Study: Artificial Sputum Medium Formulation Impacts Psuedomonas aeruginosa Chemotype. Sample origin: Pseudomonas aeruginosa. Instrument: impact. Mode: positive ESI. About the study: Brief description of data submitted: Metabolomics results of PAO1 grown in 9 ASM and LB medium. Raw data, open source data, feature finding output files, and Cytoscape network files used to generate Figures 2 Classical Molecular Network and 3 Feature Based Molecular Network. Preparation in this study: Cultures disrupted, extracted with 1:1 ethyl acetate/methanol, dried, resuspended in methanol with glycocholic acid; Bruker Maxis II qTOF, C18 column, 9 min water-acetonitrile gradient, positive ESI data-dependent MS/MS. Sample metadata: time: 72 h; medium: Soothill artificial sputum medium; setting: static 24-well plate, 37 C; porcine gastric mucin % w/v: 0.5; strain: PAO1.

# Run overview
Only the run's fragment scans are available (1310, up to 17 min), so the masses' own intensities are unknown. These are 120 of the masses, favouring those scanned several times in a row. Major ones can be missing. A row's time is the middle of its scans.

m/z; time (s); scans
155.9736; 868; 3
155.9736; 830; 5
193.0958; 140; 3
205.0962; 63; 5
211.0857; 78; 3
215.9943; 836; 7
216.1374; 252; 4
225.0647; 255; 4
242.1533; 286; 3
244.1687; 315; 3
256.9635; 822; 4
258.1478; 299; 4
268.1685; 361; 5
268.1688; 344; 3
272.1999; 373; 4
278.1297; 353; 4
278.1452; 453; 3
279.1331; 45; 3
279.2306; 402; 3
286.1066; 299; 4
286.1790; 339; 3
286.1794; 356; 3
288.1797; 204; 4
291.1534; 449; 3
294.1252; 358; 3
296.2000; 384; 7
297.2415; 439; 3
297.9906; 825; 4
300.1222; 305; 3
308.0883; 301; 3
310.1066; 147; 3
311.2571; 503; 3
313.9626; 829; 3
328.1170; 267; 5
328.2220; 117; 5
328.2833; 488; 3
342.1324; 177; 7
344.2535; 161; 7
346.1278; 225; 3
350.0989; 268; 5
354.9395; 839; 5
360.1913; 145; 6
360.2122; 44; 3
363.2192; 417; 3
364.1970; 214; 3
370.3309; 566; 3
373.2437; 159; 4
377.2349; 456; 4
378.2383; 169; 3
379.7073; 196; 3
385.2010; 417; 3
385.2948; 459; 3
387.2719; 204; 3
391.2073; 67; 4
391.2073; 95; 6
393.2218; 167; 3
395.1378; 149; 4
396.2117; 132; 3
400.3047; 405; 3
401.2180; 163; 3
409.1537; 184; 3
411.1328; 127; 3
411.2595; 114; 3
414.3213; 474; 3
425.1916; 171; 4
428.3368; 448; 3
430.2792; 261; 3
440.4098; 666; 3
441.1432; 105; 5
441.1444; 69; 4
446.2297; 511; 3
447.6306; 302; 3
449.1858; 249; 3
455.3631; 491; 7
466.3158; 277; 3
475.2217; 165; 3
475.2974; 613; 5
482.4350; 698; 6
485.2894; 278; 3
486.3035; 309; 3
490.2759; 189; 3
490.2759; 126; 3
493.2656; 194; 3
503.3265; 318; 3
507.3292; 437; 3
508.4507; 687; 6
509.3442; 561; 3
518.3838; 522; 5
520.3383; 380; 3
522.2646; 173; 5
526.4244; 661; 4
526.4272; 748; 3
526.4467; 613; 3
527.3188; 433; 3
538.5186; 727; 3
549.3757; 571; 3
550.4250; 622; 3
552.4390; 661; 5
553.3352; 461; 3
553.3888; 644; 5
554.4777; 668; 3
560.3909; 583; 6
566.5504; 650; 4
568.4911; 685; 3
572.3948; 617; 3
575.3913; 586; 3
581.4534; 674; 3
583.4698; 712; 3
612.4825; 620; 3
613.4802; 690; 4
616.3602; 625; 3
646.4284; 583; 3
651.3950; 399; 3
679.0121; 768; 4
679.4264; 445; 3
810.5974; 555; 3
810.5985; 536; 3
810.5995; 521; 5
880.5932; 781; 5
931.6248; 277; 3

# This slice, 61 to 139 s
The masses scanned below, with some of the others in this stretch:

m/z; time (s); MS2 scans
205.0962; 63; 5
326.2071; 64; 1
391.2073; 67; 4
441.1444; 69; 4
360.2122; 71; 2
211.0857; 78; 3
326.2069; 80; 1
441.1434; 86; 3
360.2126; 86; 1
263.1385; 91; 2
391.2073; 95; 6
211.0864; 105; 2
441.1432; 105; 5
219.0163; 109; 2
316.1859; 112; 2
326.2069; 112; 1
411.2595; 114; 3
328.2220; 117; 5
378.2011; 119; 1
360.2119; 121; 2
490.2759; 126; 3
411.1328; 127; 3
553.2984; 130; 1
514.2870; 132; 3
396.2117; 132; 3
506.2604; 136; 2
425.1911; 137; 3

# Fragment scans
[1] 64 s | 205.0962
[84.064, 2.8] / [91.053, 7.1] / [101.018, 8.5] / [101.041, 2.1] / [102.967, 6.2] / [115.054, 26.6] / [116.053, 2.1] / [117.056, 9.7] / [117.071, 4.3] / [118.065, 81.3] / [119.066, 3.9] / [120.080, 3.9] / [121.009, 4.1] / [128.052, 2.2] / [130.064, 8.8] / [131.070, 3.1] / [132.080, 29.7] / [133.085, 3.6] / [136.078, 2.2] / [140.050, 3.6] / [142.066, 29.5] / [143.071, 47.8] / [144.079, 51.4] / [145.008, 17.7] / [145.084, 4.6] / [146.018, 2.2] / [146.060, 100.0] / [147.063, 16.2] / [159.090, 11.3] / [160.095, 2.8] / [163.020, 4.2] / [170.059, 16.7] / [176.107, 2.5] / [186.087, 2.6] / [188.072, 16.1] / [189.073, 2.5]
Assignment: Assigned product ions: 146.060 C9H8NO+, 144.079 C10H10N+, 132.080 C9H10N+, 118.065 C8H8N+. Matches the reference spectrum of Tryptophan. Formula C11H12N2O2, ion [M+H]+, structure C(c1c[nH]c2ccccc12)C(N)C(=O)O. (Organoheterocyclic compounds / Indoles and derivatives)

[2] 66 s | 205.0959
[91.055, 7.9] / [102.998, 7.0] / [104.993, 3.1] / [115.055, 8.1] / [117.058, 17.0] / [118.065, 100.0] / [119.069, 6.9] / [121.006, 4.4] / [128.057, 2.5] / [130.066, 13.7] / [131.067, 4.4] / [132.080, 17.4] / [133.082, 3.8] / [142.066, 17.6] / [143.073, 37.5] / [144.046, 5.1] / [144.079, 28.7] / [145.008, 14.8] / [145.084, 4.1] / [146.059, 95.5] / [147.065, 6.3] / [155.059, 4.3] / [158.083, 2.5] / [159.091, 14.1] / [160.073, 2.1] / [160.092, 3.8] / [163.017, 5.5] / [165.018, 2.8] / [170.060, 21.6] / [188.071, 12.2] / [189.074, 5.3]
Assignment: Peaks explained: 170.060 C11H8NO+, 146.059 C9H8NO+, 144.079 C10H10N+, 142.066 C10H8N+, 132.080 C9H10N+, 118.065 C8H8N+. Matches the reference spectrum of Tryptophan. Formula C11H12N2O2, ion [M+H]+, structure C(N)(Cc1c[nH]c2ccccc12)C(=O)O. Belongs to Indoles and derivatives.

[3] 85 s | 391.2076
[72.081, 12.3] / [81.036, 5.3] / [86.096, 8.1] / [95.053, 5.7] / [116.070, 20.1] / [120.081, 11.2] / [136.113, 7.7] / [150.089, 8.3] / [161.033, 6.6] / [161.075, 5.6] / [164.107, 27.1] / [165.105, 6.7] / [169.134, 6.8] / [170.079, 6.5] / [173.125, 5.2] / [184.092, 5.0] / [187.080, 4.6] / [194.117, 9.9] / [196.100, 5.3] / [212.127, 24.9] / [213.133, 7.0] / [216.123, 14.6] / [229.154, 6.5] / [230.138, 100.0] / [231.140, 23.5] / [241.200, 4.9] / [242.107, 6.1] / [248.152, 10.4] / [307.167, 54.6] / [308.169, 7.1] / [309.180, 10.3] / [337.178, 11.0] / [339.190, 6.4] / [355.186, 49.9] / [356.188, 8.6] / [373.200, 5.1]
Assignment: Fragment formulas: 355.186 C17H27N2O6+, 307.167 C16H23N2O4+, 230.138 C11H20NO4+, 212.127 C11H18NO3+, 164.107 C10H14NO+, 116.070 C5H10NO2+. C17H31N2O8+; most likely C17H30N2O8 as [M+H]+. No structure assigned. Likely class: Carboxylic acids and derivatives.
Candidates for C17H30N2O8 [M+H]+, with the chance of each:
CC(C)CC(NCC(=O)C(O)C(O)C(O)CO)C(=O)N1CCCC1C(=O)O (in silico) (0.17)
CCC(C)C(NCC(=O)C(O)C(O)C(O)CO)C(=O)N1CCCC1C(=O)O (in silico) (0.03)
not listed (0.80)

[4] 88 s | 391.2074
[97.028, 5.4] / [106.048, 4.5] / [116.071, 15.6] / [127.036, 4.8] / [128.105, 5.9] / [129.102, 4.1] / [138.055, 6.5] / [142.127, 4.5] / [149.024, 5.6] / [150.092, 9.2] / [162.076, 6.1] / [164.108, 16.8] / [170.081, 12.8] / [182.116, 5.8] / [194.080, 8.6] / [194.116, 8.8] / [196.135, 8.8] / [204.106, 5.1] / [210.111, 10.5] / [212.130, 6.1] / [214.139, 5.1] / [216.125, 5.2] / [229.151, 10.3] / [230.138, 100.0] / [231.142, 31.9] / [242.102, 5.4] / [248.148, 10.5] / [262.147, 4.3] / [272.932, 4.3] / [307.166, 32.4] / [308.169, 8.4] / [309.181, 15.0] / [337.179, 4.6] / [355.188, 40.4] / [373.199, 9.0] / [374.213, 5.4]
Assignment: Fragments: 355.188 C17H27N2O6+, 307.166 C16H23N2O4+, 230.138 C11H20NO4+. C17H31N2O8+; most likely C17H30N2O8 as [M+H]+. No structure assigned. Likely class: Carboxylic acids and derivatives.
Candidates for C17H30N2O8 [M+H]+, with the chance of each:
CC(C)CC(NCC(=O)C(O)C(O)C(O)CO)C(=O)N1CCCC1C(=O)O (in silico) (0.17)
CCC(C)C(NCC(=O)C(O)C(O)C(O)CO)C(=O)N1CCCC1C(=O)O (in silico) (0.03)
not listed (0.80)

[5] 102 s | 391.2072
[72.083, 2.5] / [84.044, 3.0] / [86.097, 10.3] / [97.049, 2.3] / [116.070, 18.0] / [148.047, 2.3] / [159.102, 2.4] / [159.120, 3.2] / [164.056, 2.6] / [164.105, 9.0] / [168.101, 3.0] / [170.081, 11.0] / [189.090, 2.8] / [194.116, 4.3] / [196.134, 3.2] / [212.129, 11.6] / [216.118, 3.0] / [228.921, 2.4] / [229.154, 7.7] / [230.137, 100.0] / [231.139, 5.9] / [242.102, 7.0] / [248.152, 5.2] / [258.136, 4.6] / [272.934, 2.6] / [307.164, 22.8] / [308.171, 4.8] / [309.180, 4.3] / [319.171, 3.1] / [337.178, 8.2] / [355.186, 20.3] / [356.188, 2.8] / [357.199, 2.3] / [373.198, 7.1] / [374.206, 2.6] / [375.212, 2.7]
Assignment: Fragment formulas: 307.164 C16H23N2O4+, 230.137 C11H20NO4+. C17H31N2O8+; most likely C17H30N2O8 as [M+H]+. No structure assigned. Likely class: Carboxylic acids and derivatives.
Candidates for C17H30N2O8 [M+H]+, with the chance of each:
CC(C)CC(NCC(=O)C(O)C(O)C(O)CO)C(=O)N1CCCC1C(=O)O (in silico) (0.17)
CCC(C)C(NCC(=O)C(O)C(O)C(O)CO)C(=O)N1CCCC1C(=O)O (in silico) (0.03)
not listed (0.80)

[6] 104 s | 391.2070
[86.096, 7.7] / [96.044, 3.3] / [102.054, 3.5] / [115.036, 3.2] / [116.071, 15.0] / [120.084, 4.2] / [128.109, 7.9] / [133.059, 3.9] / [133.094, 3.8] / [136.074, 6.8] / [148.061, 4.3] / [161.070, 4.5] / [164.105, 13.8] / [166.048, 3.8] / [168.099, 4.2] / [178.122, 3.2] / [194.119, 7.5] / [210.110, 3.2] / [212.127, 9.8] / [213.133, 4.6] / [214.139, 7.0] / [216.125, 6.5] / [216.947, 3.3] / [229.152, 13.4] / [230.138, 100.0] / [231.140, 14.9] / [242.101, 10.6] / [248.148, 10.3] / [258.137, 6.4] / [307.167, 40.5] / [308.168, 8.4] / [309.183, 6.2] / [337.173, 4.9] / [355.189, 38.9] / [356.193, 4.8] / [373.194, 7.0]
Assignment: Assigned product ions: 307.167 C16H23N2O4+, 242.101 C11H16NO5+, 230.138 C11H20NO4+, 229.152 C11H21N2O3+, 164.105 C10H14NO+, 116.071 C5H10NO2+. C17H31N2O8+; most likely C17H30N2O8 as [M+H]+. No structure assigned. Likely class: Carboxylic acids and derivatives.
Candidates for C17H30N2O8 [M+H]+, with the chance of each:
CC(C)CC(NCC(=O)C(O)C(O)C(O)CO)C(=O)N1CCCC1C(=O)O (in silico) (0.17)
CCC(C)C(NCC(=O)C(O)C(O)C(O)CO)C(=O)N1CCCC1C(=O)O (in silico) (0.03)
not listed (0.80)

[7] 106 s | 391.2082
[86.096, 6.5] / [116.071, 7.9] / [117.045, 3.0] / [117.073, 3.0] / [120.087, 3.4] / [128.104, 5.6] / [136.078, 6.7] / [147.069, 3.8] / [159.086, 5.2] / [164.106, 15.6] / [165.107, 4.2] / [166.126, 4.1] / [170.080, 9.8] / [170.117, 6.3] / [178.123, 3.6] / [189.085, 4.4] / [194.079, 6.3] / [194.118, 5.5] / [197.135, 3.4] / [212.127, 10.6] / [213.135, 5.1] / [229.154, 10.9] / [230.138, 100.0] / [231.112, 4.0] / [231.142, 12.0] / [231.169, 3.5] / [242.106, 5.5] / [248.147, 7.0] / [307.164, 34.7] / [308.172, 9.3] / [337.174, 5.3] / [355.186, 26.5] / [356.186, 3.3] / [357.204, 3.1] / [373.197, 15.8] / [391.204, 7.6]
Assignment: Fragment formulas: 373.197 C17H29N2O7+, 355.186 C17H27N2O6+, 307.164 C16H23N2O4+, 230.138 C11H20NO4+, 229.154 C11H21N2O3+, 164.106 C10H14NO+. C17H31N2O8+; most likely C17H30N2O8 as [M+H]+. No structure assigned. Likely class: Carboxylic acids and derivatives.
Candidates for C17H30N2O8 [M+H]+, with the chance of each:
CC(C)CC(NCC(=O)C(O)C(O)C(O)CO)C(=O)N1CCCC1C(=O)O (in silico) (0.17)
CCC(C)C(NCC(=O)C(O)C(O)C(O)CO)C(=O)N1CCCC1C(=O)O (in silico) (0.03)
not listed (0.80)

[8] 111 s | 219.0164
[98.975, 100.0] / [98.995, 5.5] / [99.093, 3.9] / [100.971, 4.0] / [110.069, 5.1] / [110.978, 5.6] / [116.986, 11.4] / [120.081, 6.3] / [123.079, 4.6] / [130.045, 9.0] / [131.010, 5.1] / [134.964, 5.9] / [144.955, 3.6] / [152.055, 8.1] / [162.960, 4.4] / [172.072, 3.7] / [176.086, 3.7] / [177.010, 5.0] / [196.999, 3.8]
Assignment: Reads as inorganic or metal-containing ion. This scan alone may not settle the call.

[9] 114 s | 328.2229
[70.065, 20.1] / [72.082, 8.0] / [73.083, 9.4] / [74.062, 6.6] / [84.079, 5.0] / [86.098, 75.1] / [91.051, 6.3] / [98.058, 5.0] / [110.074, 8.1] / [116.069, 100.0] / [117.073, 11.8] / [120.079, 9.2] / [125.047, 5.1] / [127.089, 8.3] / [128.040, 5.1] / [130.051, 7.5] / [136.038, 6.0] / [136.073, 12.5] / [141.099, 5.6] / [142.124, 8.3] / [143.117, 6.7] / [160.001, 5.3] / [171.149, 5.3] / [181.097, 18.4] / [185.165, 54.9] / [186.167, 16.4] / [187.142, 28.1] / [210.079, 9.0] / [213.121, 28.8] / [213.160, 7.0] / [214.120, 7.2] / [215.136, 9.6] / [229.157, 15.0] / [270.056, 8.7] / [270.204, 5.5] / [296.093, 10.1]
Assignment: Assigned product ions: 213.121 C10H17N2O3+, 185.165 C10H21N2O+, 116.069 C5H10NO2+, 86.098 C5H12N+. C16H30N3O4+; most likely C16H29N3O4 as [M+H]+. No structure assigned. Likely class: Carboxylic acids and derivatives.

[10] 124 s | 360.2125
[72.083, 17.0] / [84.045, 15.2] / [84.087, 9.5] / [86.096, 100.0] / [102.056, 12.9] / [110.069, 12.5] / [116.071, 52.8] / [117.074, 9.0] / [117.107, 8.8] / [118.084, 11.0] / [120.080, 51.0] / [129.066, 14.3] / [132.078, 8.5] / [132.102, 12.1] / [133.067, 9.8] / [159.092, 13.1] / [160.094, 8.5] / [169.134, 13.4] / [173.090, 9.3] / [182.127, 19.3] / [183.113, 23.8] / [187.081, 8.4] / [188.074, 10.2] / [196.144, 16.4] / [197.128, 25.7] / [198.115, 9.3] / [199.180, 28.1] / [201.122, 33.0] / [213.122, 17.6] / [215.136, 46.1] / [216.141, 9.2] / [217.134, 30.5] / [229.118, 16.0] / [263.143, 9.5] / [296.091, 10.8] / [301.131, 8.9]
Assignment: C16H30N3O6+; most likely C16H29N3O6 as [M+H]+. No structure assigned.

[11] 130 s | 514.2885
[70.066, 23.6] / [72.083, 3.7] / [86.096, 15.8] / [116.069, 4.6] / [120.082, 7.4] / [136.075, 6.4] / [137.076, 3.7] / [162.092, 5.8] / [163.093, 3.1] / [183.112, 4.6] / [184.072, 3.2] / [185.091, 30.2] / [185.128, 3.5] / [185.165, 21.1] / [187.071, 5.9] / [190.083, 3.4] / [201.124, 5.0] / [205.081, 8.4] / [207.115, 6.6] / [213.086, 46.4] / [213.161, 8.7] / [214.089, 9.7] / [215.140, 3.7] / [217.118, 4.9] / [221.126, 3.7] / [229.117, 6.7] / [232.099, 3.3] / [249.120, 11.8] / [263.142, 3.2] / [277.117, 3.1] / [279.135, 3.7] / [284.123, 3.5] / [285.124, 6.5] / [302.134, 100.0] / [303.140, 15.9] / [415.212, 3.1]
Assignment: Fragments: 302.134 C12H20N3O6+, 213.086 C9H13N2O4+, 185.091 C8H13N2O3+, 70.066 C4H8N+. C23H40N5O8+; most likely C23H39N5O8 as [M+H]+. No structure assigned. Likely class: Polypeptides.

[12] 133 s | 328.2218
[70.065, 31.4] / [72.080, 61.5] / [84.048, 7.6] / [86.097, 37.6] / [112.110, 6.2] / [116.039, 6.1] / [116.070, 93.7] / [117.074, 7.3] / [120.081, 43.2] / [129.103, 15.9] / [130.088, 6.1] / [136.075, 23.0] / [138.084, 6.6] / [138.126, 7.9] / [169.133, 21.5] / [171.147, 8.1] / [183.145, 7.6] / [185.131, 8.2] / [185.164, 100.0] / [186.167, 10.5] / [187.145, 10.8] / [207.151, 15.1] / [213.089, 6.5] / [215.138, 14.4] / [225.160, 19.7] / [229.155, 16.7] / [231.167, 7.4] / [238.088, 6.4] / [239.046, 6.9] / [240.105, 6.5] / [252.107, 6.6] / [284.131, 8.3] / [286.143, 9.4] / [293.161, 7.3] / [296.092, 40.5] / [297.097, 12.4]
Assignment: Peaks explained: 185.164 C10H21N2O+, 120.081 C8H10N+, 116.070 C5H10NO2+, 86.097 C5H12N+, 72.080 C4H10N+, 70.065 C4H8N+. C16H30N3O4+; most likely C16H29N3O4 as [M+H]+. No structure assigned.
Candidates for C16H29N3O4 [M+H]+, with the chance of each:
Ile-Val-Pro, CCC(C)C(N)C(=O)NC(C(=O)N1CCCC1C(=O)O)C(C)C (0.21)
Leu-Val-Pro, CC(C)CC(N)C(=O)NC(C(=O)N1CCCC1C(=O)O)C(C)C (0.03)
not listed (0.76)

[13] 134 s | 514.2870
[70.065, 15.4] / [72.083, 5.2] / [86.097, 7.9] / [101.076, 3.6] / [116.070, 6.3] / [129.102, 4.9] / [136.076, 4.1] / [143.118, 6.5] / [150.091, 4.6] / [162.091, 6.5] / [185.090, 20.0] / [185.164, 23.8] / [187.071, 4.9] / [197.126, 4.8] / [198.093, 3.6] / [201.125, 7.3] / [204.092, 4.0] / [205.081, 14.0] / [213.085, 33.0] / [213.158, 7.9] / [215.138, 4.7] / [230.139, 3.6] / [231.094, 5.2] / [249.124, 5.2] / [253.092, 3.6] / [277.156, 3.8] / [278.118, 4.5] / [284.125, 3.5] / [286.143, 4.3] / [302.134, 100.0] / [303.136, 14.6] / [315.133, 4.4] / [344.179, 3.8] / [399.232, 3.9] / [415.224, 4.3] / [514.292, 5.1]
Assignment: Assigned product ions: 302.134 C12H20N3O6+, 205.081 C7H13N2O5+, 185.164 C10H21N2O+, 70.065 C4H8N+. C23H40N5O8+; most likely C23H39N5O8 as [M+H]+. No structure assigned. Likely class: Polypeptides.

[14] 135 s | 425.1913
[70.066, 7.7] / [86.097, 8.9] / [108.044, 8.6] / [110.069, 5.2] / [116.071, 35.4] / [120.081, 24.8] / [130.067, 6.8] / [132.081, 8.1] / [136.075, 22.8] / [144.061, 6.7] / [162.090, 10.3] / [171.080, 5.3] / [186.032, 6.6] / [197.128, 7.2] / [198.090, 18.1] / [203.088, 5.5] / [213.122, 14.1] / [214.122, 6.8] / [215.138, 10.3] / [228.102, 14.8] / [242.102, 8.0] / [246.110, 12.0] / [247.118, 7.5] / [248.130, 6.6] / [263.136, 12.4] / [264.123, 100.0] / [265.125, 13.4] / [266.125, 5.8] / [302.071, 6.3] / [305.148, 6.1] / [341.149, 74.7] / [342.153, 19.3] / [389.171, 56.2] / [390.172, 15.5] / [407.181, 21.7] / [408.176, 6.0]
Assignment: C20H29N2O8+; most likely C20H28N2O8 as [M+H]+. No structure assigned. Likely class: Carboxylic acids and derivatives.
Candidates for C20H28N2O8 [M+H]+, with the chance of each:
O=C(CNC(Cc1ccccc1)C(=O)N1CCCC1C(=O)O)C(O)C(O)C(O)CO (in silico) (0.19)
O=C(O)C1CCCN1C(=O)C(Cc1ccccc1)NCC1(O)OC(CO)C(O)C1O (in silico) (0.04)
not listed (0.77)

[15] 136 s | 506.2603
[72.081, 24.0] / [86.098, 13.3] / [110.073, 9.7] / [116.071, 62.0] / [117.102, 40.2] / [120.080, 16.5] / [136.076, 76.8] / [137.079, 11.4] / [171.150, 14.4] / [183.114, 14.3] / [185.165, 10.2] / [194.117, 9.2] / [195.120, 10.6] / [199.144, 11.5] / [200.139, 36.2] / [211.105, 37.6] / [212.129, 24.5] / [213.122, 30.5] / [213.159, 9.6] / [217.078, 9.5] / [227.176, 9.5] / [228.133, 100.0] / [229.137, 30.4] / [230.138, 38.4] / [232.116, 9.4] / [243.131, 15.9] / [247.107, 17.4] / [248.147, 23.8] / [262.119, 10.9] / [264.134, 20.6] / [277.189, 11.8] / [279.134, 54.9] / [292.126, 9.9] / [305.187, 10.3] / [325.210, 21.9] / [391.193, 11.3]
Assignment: C24H36N5O7+; most likely C24H35N5O7 as [M+H]+. No structure assigned.
Candidates for C24H35N5O7 [M+H]+, with the chance of each:
CC(C)C(N)C(=O)NC(CCC(N)=O)C(=O)NC(Cc1ccc(O)cc1)C(=O)N1CCCC1C(=O)O (in silico) (0.22)
not listed (0.78)

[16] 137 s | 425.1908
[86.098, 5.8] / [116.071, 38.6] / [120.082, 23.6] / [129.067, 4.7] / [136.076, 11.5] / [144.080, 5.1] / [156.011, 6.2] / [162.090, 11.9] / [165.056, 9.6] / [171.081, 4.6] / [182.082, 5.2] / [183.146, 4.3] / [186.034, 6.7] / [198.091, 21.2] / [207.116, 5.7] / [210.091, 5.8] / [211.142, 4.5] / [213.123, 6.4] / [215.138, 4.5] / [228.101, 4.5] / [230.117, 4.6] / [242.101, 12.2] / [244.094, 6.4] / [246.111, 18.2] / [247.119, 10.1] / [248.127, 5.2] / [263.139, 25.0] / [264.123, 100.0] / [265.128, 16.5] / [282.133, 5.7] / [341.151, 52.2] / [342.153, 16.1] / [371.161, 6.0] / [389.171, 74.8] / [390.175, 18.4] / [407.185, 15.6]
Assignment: Peaks explained: 389.171 C20H25N2O6+, 341.151 C19H21N2O4+, 264.123 C14H18NO4+, 263.139 C14H19N2O3+, 120.082 C8H10N+, 116.071 C5H10NO2+. C20H29N2O8+; most likely C20H28N2O8 as [M+H]+. No structure assigned. Likely class: Carboxylic acids and derivatives.
Candidates for C20H28N2O8 [M+H]+, with the chance of each:
O=C(CNC(Cc1ccccc1)C(=O)N1CCCC1C(=O)O)C(O)C(O)C(O)CO (in silico) (0.13)
O=C(O)C1CCCN1C(=O)C(Cc1ccccc1)NCC1(O)OC(CO)C(O)C1O (in silico) (0.04)
not listed (0.83)

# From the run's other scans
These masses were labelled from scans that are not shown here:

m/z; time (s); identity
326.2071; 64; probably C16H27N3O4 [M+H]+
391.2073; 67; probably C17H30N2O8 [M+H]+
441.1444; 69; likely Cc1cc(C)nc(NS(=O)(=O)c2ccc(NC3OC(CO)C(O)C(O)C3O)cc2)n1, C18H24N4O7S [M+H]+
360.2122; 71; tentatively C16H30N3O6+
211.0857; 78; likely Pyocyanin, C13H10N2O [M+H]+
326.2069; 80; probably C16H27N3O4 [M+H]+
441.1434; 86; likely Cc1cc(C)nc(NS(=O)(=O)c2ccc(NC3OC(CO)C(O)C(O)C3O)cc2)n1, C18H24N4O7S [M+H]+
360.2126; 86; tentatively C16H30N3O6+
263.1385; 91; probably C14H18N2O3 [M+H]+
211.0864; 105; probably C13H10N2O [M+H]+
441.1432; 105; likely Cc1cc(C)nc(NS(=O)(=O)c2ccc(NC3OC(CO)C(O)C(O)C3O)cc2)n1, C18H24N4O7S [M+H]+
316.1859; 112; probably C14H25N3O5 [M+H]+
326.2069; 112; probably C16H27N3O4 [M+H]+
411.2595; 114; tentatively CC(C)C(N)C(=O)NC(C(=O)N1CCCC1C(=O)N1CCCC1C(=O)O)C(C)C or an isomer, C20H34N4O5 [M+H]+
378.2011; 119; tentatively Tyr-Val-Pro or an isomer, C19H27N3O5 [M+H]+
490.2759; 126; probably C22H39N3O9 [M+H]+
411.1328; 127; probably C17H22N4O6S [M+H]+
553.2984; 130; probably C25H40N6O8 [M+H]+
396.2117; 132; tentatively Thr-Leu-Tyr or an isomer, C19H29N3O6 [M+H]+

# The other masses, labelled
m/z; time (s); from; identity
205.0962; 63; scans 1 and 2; putatively Tryptophan, C11H12N2O2 [M+H]+
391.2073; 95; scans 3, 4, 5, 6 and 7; probably C17H30N2O8 [M+H]+
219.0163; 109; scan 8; probably an inorganic or metal-containing ion
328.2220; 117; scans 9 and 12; probably C16H29N3O4 [M+H]+
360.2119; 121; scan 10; probably C16H29N3O6 [M+H]+
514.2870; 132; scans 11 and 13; probably C23H39N5O8 [M+H]+
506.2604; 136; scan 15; probably C24H35N5O7 [M+H]+
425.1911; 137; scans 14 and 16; probably C20H28N2O8 [M+H]+